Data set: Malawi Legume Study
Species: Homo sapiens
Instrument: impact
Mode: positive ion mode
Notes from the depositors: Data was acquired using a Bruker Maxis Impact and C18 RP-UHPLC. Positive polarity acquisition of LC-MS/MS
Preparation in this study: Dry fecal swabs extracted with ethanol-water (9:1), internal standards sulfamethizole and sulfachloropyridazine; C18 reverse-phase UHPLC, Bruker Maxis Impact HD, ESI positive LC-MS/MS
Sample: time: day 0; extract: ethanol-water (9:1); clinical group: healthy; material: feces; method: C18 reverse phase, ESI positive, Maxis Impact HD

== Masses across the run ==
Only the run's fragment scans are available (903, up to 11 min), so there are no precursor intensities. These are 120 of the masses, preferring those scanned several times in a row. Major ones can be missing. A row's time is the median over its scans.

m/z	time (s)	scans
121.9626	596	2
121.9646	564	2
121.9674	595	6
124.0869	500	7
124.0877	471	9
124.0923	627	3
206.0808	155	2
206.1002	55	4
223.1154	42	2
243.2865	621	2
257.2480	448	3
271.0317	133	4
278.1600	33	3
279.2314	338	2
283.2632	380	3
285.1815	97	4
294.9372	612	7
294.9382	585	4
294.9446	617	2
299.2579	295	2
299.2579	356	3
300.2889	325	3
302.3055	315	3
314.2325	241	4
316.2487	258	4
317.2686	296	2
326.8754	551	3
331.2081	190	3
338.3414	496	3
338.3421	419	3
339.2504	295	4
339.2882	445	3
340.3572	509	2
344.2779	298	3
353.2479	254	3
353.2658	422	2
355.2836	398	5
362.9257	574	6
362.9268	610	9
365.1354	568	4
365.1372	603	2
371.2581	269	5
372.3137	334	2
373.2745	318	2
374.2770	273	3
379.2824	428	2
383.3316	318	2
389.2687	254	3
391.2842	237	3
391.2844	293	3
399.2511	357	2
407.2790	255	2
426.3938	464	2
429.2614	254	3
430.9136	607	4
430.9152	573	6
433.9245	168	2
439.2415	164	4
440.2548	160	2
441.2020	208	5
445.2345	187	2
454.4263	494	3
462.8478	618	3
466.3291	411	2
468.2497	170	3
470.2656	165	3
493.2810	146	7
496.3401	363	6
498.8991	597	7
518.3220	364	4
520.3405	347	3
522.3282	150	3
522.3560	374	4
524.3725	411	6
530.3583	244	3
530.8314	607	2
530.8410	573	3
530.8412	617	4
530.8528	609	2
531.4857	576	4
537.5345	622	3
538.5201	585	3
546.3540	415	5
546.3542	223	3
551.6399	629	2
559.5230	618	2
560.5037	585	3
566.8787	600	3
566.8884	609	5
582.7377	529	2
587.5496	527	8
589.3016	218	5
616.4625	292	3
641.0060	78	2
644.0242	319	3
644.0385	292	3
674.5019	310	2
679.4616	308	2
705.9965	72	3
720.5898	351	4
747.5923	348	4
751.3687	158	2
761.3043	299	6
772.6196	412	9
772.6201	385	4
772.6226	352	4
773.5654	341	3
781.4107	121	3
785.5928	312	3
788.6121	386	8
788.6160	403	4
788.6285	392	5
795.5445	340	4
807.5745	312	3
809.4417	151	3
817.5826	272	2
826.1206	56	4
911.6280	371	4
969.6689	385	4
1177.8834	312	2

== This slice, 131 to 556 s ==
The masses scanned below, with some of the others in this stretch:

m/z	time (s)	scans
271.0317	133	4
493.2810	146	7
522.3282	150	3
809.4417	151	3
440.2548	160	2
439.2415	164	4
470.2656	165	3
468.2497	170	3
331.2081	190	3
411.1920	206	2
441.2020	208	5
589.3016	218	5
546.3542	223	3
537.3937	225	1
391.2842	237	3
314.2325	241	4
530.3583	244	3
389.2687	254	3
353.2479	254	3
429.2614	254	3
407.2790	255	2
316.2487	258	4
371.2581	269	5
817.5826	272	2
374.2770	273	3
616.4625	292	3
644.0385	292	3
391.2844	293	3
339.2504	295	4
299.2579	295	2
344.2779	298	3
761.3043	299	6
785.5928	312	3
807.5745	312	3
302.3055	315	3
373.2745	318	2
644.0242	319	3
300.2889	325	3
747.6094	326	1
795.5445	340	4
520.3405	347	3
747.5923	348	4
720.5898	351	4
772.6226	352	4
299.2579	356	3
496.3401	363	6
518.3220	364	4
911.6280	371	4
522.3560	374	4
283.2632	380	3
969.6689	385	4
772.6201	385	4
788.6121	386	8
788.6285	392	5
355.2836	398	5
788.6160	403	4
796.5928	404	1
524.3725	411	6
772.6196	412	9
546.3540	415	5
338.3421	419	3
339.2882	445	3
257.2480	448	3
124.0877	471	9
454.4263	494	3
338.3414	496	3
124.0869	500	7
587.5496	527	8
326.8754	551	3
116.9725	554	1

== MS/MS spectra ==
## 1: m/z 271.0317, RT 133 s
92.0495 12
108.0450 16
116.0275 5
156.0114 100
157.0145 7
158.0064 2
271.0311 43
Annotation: sulfamethizole, C9H10N4O2S2, [M+H]+, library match (level 2). SMILES Cc1nnc(NS(=O)(=O)c2ccc(N)cc2)s1. Compound class: Benzene and substituted derivatives.
Assigned peaks:
- 92.0495: C6H6N+ from *c1ccc(N)cc1
- 108.0450: C6H6NO+
- 116.0275: C3H6N3S+
- 156.0114: C6H6NO2S+ from *S(=O)(=O)c1ccc(N)cc1
- 271.0311: C9H11N4O2S2+ (precursor)

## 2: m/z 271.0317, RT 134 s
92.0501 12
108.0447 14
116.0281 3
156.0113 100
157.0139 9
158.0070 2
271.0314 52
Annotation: sulfamethizole, C9H10N4O2S2, [M+H]+, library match (level 2). SMILES c1(S(=O)(=O)Nc2nnc(C)s2)ccc(N)cc1. Belongs to Benzene and substituted derivatives.
Assigned peaks:
- 92.0501: C6H6N+ from *c1ccc(N)cc1
- 108.0447: C6H6NO+
- 116.0281: C3H6N3S+
- 156.0113: C6H6NO2S+ from *S(=O)(=O)c1ccc(N)cc1
- 271.0314: C9H11N4O2S2+ (precursor)

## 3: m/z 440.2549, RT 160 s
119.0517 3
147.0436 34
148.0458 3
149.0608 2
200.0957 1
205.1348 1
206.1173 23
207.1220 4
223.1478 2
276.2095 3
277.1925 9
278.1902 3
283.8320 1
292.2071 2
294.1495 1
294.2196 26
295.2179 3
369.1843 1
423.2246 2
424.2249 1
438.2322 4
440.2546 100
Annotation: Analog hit: Dicoumaroyl Spermidine | O=C(C=Cc1ccc(O)cc1)NCCCCNCCCNC(=O)C=Cc1ccc(O)cc1 | [M+H]+ | delta +2.0157 | +H2. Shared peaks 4, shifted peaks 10. Ion C25H34N3O4+, neutral C25H33N3O4. Treat the relationship as a lead only.
Assigned peaks:
- 147.0436: C9H7O2+
- 149.0608: C9H9O2+
- 205.1348: C12H17N2O+
- 206.1173: C12H16NO2+
- 277.1925: C16H25N2O2+
- 278.1902: C20H24N+
- 292.2071: C21H26N+
- 295.2179: C20H27N2+
- 424.2249: C24H30N3O4+ (CH4 lost)
- 440.2546: C25H34N3O4+ (precursor)

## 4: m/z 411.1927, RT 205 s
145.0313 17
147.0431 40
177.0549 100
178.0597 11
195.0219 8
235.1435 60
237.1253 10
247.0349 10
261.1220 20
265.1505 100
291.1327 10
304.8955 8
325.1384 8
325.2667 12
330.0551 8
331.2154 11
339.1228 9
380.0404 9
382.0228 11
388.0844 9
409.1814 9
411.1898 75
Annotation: Ion C23H27N2O5+, likely [M+H]+ of C23H26N2O5; structure open. Confidence 0.92. Likely class: Cinnamic acids and derivatives.
Assigned peaks:
- 147.0431: C9H7O2+
- 177.0549: C10H9O3+
- 235.1435: C13H19N2O2+
- 237.1253: C12H17N2O3+
- 247.0349: C11H7N2O5+
- 261.1220: C14H17N2O3+
- 291.1327: C15H19N2O4+
- 339.1228: C20H19O5+ (C3H8N2 lost)
- 411.1898: C23H27N2O5+ (precursor)
Possible structures for C23H26N2O5 [M+H]+ (probability):
- COc1cc(C=CC(=O)NCCCCNC(=O)C=Cc2ccc(O)cc2)ccc1O (0.39)
- Coumaroyl feruloylputrescine, COc1cc(C=CC(=O)N(CCCCN)C(=O)C=Cc2ccc(O)cc2)ccc1O (0.06)
- other (0.55)

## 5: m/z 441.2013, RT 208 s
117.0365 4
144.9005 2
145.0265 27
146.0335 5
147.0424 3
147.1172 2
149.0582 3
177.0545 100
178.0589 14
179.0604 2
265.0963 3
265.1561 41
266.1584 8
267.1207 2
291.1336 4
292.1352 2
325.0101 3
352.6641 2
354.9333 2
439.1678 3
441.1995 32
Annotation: C24H28N2O6, [M+H]+: Diferuloyl putrescine or an isomer (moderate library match). c1c(C=CC(=O)NCCCCNC(=O)C=Cc2ccc(O)c(OC)c2)ccc(O)c1OC. Compound class: Benzenoids / Phenols.
Assigned peaks:
- 177.0545: C10H9O3+
- 265.1561: C14H21N2O3+
- 291.1336: C15H19N2O4+
- 441.1995: C24H29N2O6+ (precursor)

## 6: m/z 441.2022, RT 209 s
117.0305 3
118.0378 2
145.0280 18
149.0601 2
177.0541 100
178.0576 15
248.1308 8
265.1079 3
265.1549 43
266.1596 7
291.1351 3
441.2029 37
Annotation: [M+H]+, C24H28N2O6, COc1cc(C=CC(=O)NCCCCNC(=O)C=Cc2ccc(O)c(OC)c2)ccc1O, Diferuloyl putrescine [level 2]. Belongs to Phenols.
Assigned peaks:
- 117.0305: C3H5N2O3+
- 145.0280: C9H5O2+
- 149.0601: C9H9O2+ from *C=Cc1ccc(O)c(OC)c1
- 177.0541: C10H9O3+ feruloyl acylium
- 265.1549: C14H21N2O3+ from *NCCCCNC(=O)C=Cc1ccc(O)c(OC)c1
- 291.1351: C15H19N2O4+ from *C(=O)NCCCCNC(=O)C=Cc1ccc(O)c(OC)c1
- 441.2029: C24H29N2O6+ (precursor)

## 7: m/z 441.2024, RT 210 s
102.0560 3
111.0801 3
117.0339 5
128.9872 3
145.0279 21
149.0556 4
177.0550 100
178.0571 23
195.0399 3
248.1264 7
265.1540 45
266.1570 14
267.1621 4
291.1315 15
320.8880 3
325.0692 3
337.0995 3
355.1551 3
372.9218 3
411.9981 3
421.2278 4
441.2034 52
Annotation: [M+H]+ of C24H28N2O6. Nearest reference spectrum Diferuloyl putrescine, COc1cc(C=CC(=O)NCCCCNC(=O)C=Cc2ccc(O)c(OC)c2)ccc1O; the fit is partial, so an isomer is as likely. Belongs to Phenols.
Assigned peaks:
- 117.0339: C8H5O+
- 145.0279: C9H5O2+
- 177.0550: C10H9O3+
- 265.1540: C14H21N2O3+
- 441.2034: C24H29N2O6+ (precursor)

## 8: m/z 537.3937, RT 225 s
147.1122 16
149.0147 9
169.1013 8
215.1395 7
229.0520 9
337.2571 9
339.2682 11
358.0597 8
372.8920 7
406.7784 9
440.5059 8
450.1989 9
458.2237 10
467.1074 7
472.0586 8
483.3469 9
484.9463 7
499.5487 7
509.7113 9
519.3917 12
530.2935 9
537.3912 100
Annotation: Composition C30H53N2O6+; not identified further. A better scan would help confirm this.

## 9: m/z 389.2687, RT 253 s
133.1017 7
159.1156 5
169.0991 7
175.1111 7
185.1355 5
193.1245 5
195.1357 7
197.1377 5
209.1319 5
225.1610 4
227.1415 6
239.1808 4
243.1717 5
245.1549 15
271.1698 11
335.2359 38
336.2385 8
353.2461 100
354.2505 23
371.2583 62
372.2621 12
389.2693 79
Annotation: Composition C24H37O4+; not identified further. Confidence 1.00. Likely class: Steroids and steroid derivatives.
Assigned peaks:
- 133.1017: C10H13+
- 175.1111: C12H15O+
- 209.1319: C16H17+
- 227.1415: C16H19O+
- 239.1808: C18H23+
- 245.1549: C16H21O2+
- 271.1698: C18H23O2+
- 335.2359: C24H31O+ (3 H2O lost)
- 353.2461: C24H33O2+ (2 H2O lost)
- 371.2583: C24H35O3+ (H2O lost)
- 389.2693: C24H37O4+ (precursor)

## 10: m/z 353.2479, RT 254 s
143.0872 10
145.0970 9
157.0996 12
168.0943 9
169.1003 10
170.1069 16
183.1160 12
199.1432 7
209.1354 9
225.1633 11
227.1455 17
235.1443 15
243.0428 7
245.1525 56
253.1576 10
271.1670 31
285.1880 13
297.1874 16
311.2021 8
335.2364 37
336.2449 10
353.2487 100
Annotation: Composition C24H33O2+; not identified further. Confidence 1.00. Likely class: Steroids and steroid derivatives.
Assigned peaks:
- 169.1003: C13H13+
- 183.1160: C14H15+
- 225.1633: C17H21+
- 245.1525: C16H21O2+
- 253.1576: C18H21O+
- 297.1874: C20H25O2+ (C4H8 lost)
- 311.2021: C21H27O2+ (C3H6 lost)
- 335.2364: C24H31O+ (H2O lost)
- 353.2487: C24H33O2+ (precursor)

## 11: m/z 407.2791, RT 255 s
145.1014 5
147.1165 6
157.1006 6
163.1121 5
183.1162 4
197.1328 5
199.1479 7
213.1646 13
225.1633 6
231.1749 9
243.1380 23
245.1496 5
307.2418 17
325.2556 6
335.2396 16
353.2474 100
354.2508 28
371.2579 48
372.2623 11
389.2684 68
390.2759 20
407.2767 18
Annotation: C24H38O5, [M+H]+: 3-alpha-7-beta-12-keto or an isomer (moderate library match). CC(CCC(=O)O)C1CCC2C3C(O)CC4CC(O)CCC4(C)C3CC(=O)C12C. Compound class: Lipids and lipid-like molecules / Steroids and steroid derivatives.
Assigned peaks:
- 145.1014: C11H13+
- 147.1165: C11H15+
- 157.1006: C12H13+
- 163.1121: C11H15O+
- 183.1162: C14H15+
- 197.1328: C15H17+
- 199.1479: C15H19+
- 213.1646: C16H21+
- 231.1749: C16H23O+
- 307.2418: C23H31+
- 335.2396: C24H31O+
- 353.2474: C24H33O2+ (3 H2O lost)
- 371.2579: C24H35O3+ (2 H2O lost)
- 389.2684: C24H37O4+ (H2O lost)
- 407.2767: C24H39O5+ (precursor)

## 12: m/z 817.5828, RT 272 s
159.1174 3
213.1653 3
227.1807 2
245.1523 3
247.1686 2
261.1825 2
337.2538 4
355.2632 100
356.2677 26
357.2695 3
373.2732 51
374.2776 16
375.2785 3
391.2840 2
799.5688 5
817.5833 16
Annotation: Composition C48H81O10+; not identified further. Confidence 1.00. Likely class: Steroids and steroid derivatives.
Assigned peaks:
- 337.2538: C24H33O+
- 355.2632: C24H35O2+
- 373.2732: C24H37O3+
- 799.5688: C48H79O9+ (H2O lost)
- 817.5833: C48H81O10+ (precursor)

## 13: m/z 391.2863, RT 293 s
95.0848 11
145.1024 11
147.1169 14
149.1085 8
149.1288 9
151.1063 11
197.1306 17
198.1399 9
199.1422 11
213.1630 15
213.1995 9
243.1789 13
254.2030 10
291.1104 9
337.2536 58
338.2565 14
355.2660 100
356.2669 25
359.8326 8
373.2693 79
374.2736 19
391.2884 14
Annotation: Composition C24H39O4+; not identified further. Confidence 0.98. Likely class: Steroids and steroid derivatives.
Assigned peaks:
- 95.0848: C7H11+
- 145.1024: C11H13+
- 147.1169: C11H15+
- 213.1630: C16H21+
- 337.2536: C24H33O+ (3 H2O lost)
- 355.2660: C24H35O2+ (2 H2O lost)
- 391.2884: C24H39O4+ (precursor)

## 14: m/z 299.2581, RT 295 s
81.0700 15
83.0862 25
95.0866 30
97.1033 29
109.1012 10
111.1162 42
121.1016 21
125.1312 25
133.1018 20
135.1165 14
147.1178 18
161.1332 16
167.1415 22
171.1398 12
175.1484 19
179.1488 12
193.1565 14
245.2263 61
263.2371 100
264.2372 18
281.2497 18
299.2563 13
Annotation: Composition C18H35O3+; not identified further. Confidence 1.00.
Assigned peaks:
- 81.0700: C6H9+
- 83.0862: C6H11+
- 95.0866: C7H11+
- 109.1012: C8H13+
- 111.1162: C8H15+
- 121.1016: C9H13+
- 133.1018: C10H13+
- 135.1165: C10H15+
- 147.1178: C11H15+
- 161.1332: C12H17+
- 245.2263: C18H29+ (3 H2O lost)
- 263.2371: C18H31O+ (2 H2O lost)
- 281.2497: C18H33O2+ (H2O lost)
- 299.2563: C18H35O3+ (precursor)

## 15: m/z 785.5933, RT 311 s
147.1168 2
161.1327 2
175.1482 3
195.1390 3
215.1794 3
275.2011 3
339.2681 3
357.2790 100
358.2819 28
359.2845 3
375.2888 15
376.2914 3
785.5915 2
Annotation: Composition C48H81O8+; not identified further. Confidence 1.00. Likely class: Steroids and steroid derivatives.
Assigned peaks:
- 357.2790: C24H37O2+
- 375.2888: C24H39O3+
- 785.5915: C48H81O8+ (precursor)

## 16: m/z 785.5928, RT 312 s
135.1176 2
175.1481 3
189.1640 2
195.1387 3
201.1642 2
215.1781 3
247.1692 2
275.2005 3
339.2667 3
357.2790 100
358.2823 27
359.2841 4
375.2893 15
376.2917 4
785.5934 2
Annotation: Composition C48H81O8+; not identified further. Confidence 1.00. Likely class: Steroids and steroid derivatives.
Assigned peaks:
- 357.2790: C24H37O2+
- 375.2893: C24H39O3+
- 785.5934: C48H81O8+ (precursor)

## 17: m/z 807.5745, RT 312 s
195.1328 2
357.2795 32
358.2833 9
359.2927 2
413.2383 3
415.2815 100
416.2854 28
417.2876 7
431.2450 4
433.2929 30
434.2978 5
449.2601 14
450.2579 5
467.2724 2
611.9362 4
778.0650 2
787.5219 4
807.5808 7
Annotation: Composition C48H80NaO8+; not identified further. Confidence 1.00. Likely class: Steroids and steroid derivatives.
Assigned peaks:
- 357.2795: C24H37O2+
- 431.2450: C25H35O6+
- 807.5808: C48H80NaO8+ (precursor)

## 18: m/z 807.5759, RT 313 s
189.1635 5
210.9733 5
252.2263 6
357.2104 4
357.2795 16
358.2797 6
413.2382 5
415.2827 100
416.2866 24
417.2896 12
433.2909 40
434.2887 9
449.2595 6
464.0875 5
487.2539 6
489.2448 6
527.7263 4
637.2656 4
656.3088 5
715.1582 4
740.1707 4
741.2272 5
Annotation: Composition C48H80NaO8+; not identified further. Confidence 0.97. Likely class: Steroids and steroid derivatives.
Assigned peaks:
- 189.1635: C14H21+

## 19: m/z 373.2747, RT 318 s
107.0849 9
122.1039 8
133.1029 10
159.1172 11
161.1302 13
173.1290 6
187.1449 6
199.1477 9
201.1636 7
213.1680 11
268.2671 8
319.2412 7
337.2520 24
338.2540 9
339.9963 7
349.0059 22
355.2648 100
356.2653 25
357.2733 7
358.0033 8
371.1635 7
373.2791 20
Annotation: Composition C24H37O3+; not identified further. Confidence 0.99.
Assigned peaks:
- 107.0849: C8H11+
- 159.1172: C12H15+
- 199.1477: C15H19+
- 201.1636: C15H21+
- 319.2412: C24H31+ (3 H2O lost)
- 337.2520: C24H33O+ (2 H2O lost)
- 355.2648: C24H35O2+ (H2O lost)

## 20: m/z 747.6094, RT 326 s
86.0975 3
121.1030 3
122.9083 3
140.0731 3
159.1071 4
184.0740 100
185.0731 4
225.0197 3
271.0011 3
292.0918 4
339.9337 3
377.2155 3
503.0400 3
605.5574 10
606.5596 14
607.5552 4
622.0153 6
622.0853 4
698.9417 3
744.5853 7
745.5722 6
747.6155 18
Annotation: Formula candidates: C41H83N2O9+, score 0.16. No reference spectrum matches.

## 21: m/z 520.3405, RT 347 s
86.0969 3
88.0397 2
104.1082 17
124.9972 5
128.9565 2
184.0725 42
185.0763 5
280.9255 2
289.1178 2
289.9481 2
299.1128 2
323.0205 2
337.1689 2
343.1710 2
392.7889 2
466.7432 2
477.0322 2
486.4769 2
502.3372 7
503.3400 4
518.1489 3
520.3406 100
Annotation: LPC 18:2, C26H50NO7P, [M+H]+; lysophosphatidylcholine by its class-specific fragments.
Assigned peaks:
- 86.0969: C5H12N+
- 88.0397: C3H6NO2+
- 104.1082: C5H14NO+
- 184.0725: C5H15NO4P+
- 289.1178: C13H22O5P+
- 520.3406: C26H51NO7P+ (precursor)

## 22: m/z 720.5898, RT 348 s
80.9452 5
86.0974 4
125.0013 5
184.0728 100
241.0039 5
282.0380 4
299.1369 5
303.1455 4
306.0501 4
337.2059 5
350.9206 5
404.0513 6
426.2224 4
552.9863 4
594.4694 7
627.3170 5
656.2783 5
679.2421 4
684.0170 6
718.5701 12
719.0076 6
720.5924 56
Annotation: Lipid: PC O-32:0 (C40H82NO7P, [M+H]+).
Assigned peaks:
- 184.0728: C5H15NO4P+
- 720.5924: C40H83NO7P+ (precursor)

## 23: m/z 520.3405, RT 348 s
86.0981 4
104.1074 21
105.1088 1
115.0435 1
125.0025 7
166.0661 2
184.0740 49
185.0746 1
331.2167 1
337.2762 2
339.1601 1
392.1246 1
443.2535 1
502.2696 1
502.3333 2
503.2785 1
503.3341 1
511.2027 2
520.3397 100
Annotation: LPC 18:2, C26H50NO7P, [M+H]+; lysophosphatidylcholine by its class-specific fragments.
Assigned peaks:
- 104.1074: C5H14NO+
- 184.0740: C5H15NO4P+
- 502.3333: C26H49NO6P+ (H2O lost)
- 520.3397: C26H51NO7P+ (precursor)

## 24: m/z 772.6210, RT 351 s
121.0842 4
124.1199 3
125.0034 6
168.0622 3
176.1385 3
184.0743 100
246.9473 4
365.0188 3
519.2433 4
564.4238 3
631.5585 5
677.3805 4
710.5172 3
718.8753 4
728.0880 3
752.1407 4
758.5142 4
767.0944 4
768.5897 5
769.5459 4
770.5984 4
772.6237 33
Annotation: ether phosphatidylcholine; PC O-36:2; C44H86NO7P; [M+H]+.

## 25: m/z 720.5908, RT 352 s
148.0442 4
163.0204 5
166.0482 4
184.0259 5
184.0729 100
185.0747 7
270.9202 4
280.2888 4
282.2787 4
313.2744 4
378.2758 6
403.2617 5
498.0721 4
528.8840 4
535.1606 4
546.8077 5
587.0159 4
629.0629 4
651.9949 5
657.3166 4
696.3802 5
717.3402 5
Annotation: Level 3: PC O-32:0 | C40H82NO7P | [M+H]+.
Assigned peaks:
- 184.0729: C5H15NO4P+
- 282.2787: C18H36NO+
- 378.2758: C19H41NO4P+

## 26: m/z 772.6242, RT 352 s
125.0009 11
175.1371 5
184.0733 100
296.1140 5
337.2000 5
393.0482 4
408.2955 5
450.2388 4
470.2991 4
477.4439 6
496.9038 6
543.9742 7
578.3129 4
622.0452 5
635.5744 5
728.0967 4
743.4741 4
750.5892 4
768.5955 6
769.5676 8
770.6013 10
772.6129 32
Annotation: ether phosphatidylcholine; PC O-36:2; C44H86NO7P; [M+H]+.
Assigned peaks:
- 125.0009: C2H6O4P+
- 184.0733: C5H15NO4P+
- 477.4439: C28H62O3P+
- 635.5744: C37H80O5P+
- 772.6129: C44H87NO7P+ (precursor)

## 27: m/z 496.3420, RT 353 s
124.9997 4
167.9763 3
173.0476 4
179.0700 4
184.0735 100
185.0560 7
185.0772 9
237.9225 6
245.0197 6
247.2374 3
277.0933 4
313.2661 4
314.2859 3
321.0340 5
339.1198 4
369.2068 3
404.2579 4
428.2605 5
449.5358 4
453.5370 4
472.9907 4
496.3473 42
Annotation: Composition C24H51NO7P+; not identified further. Confidence 0.93. Likely class: Glycerophospholipids.
Assigned peaks:
- 184.0735: C5H15NO4P+
- 185.0560: C5H14O5P+

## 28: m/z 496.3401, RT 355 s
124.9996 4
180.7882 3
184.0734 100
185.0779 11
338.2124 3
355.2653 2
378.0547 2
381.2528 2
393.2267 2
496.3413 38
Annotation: Composition C24H51NO7P+; not identified further. Confidence 1.00. Likely class: Glycerophospholipids.
Assigned peaks:
- 124.9996: C2H6O4P+
- 184.0734: C5H15NO4P+
- 496.3413: C24H51NO7P+ (precursor)

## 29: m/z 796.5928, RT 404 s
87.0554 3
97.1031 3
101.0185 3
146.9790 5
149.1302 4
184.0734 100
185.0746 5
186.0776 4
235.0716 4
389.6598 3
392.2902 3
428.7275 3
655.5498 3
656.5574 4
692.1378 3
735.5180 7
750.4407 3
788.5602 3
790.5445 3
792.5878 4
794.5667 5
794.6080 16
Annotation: Ion C45H83NO8P+, likely [M+H]+ of C45H82NO8P; structure open. Confidence 0.80. Likely class: Glycerophospholipids.
Assigned peaks:
- 184.0734: C5H15NO4P+

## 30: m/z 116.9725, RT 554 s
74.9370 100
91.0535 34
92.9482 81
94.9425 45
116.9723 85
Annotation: Tentative composition C2H3ClNaO2+.

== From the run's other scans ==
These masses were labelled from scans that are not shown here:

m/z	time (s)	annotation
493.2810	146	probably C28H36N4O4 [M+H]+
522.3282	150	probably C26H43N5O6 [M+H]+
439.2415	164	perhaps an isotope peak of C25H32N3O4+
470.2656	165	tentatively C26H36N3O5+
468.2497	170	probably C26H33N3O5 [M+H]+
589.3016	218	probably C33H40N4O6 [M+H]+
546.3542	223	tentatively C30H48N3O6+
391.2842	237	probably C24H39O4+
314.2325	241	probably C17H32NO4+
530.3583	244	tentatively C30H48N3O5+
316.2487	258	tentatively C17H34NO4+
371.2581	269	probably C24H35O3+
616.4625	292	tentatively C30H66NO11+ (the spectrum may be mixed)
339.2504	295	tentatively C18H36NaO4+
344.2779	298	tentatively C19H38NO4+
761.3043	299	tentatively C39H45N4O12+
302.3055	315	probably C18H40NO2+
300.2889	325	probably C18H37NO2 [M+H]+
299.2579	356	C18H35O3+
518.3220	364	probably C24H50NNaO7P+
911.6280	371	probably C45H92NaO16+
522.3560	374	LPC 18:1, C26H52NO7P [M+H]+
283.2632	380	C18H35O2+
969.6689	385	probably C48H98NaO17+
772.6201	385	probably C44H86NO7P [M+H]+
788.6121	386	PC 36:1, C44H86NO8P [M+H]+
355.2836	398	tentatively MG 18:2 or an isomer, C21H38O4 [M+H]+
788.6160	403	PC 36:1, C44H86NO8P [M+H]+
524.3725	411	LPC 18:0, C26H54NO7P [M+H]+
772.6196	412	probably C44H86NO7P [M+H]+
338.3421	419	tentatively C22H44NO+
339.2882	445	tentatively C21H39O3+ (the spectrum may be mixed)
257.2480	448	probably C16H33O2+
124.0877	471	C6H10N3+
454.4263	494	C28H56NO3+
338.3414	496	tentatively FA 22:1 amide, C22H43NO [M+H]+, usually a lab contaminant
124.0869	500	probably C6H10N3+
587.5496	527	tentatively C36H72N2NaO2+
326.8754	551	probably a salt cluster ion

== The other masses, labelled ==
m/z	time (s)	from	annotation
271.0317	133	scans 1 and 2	putatively sulfamethizole, C9H10N4O2S2 [M+H]+, often an added standard
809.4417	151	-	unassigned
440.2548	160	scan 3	probably C25H33N3O4 [M+H]+
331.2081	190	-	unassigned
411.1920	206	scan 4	probably C23H26N2O5 [M+H]+
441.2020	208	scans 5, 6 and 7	putatively Diferuloyl putrescine, C24H28N2O6 [M+H]+
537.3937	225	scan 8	probably C30H53N2O6+
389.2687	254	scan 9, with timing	probably [M+H-H2O]+ of the molecule that gives 407.2790 (tentatively 3-alpha-7-beta-12-keto or an isomer)
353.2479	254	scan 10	C24H33O2+
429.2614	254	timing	probably [M+Na]+ of the molecule that gives 407.2790 (tentatively 3-alpha-7-beta-12-keto or an isomer)
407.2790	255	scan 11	tentatively 3-alpha-7-beta-12-keto or an isomer, C24H38O5 [M+H]+
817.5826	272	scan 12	C48H81O10+
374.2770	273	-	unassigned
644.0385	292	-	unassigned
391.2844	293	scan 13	C24H39O4+
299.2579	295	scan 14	C18H35O3+
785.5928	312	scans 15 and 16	C48H81O8+
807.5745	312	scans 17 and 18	C48H80NaO8+
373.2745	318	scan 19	C24H37O3+
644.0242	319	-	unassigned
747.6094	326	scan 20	unassigned
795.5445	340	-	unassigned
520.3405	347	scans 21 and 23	LPC 18:2, C26H50NO7P [M+H]+
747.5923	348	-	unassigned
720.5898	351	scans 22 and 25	PC O-32:0, C40H82NO7P [M+H]+
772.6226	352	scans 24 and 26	PC O-36:2, C44H86NO7P [M+H]+
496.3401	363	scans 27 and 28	C24H51NO7P+
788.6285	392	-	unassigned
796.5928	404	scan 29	probably C45H82NO8P [M+H]+
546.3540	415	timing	probably [M+Na]+ of the molecule that gives 524.3725 (LPC 18:0)
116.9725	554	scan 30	tentatively C2H3ClNaO2+

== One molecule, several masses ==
- At 255 s, 3 masses probably come from one molecule, tentatively 3-alpha-7-beta-12-keto or an isomer (C24H38O5): 407.2790 [M+H]+, 429.2614 [M+Na]+ and 389.2687 [M+H-H2O]+.
- At 411 s, 2 masses probably come from one molecule, LPC 18:0 (C26H54NO7P): 524.3725 [M+H]+ and 546.3540 [M+Na]+.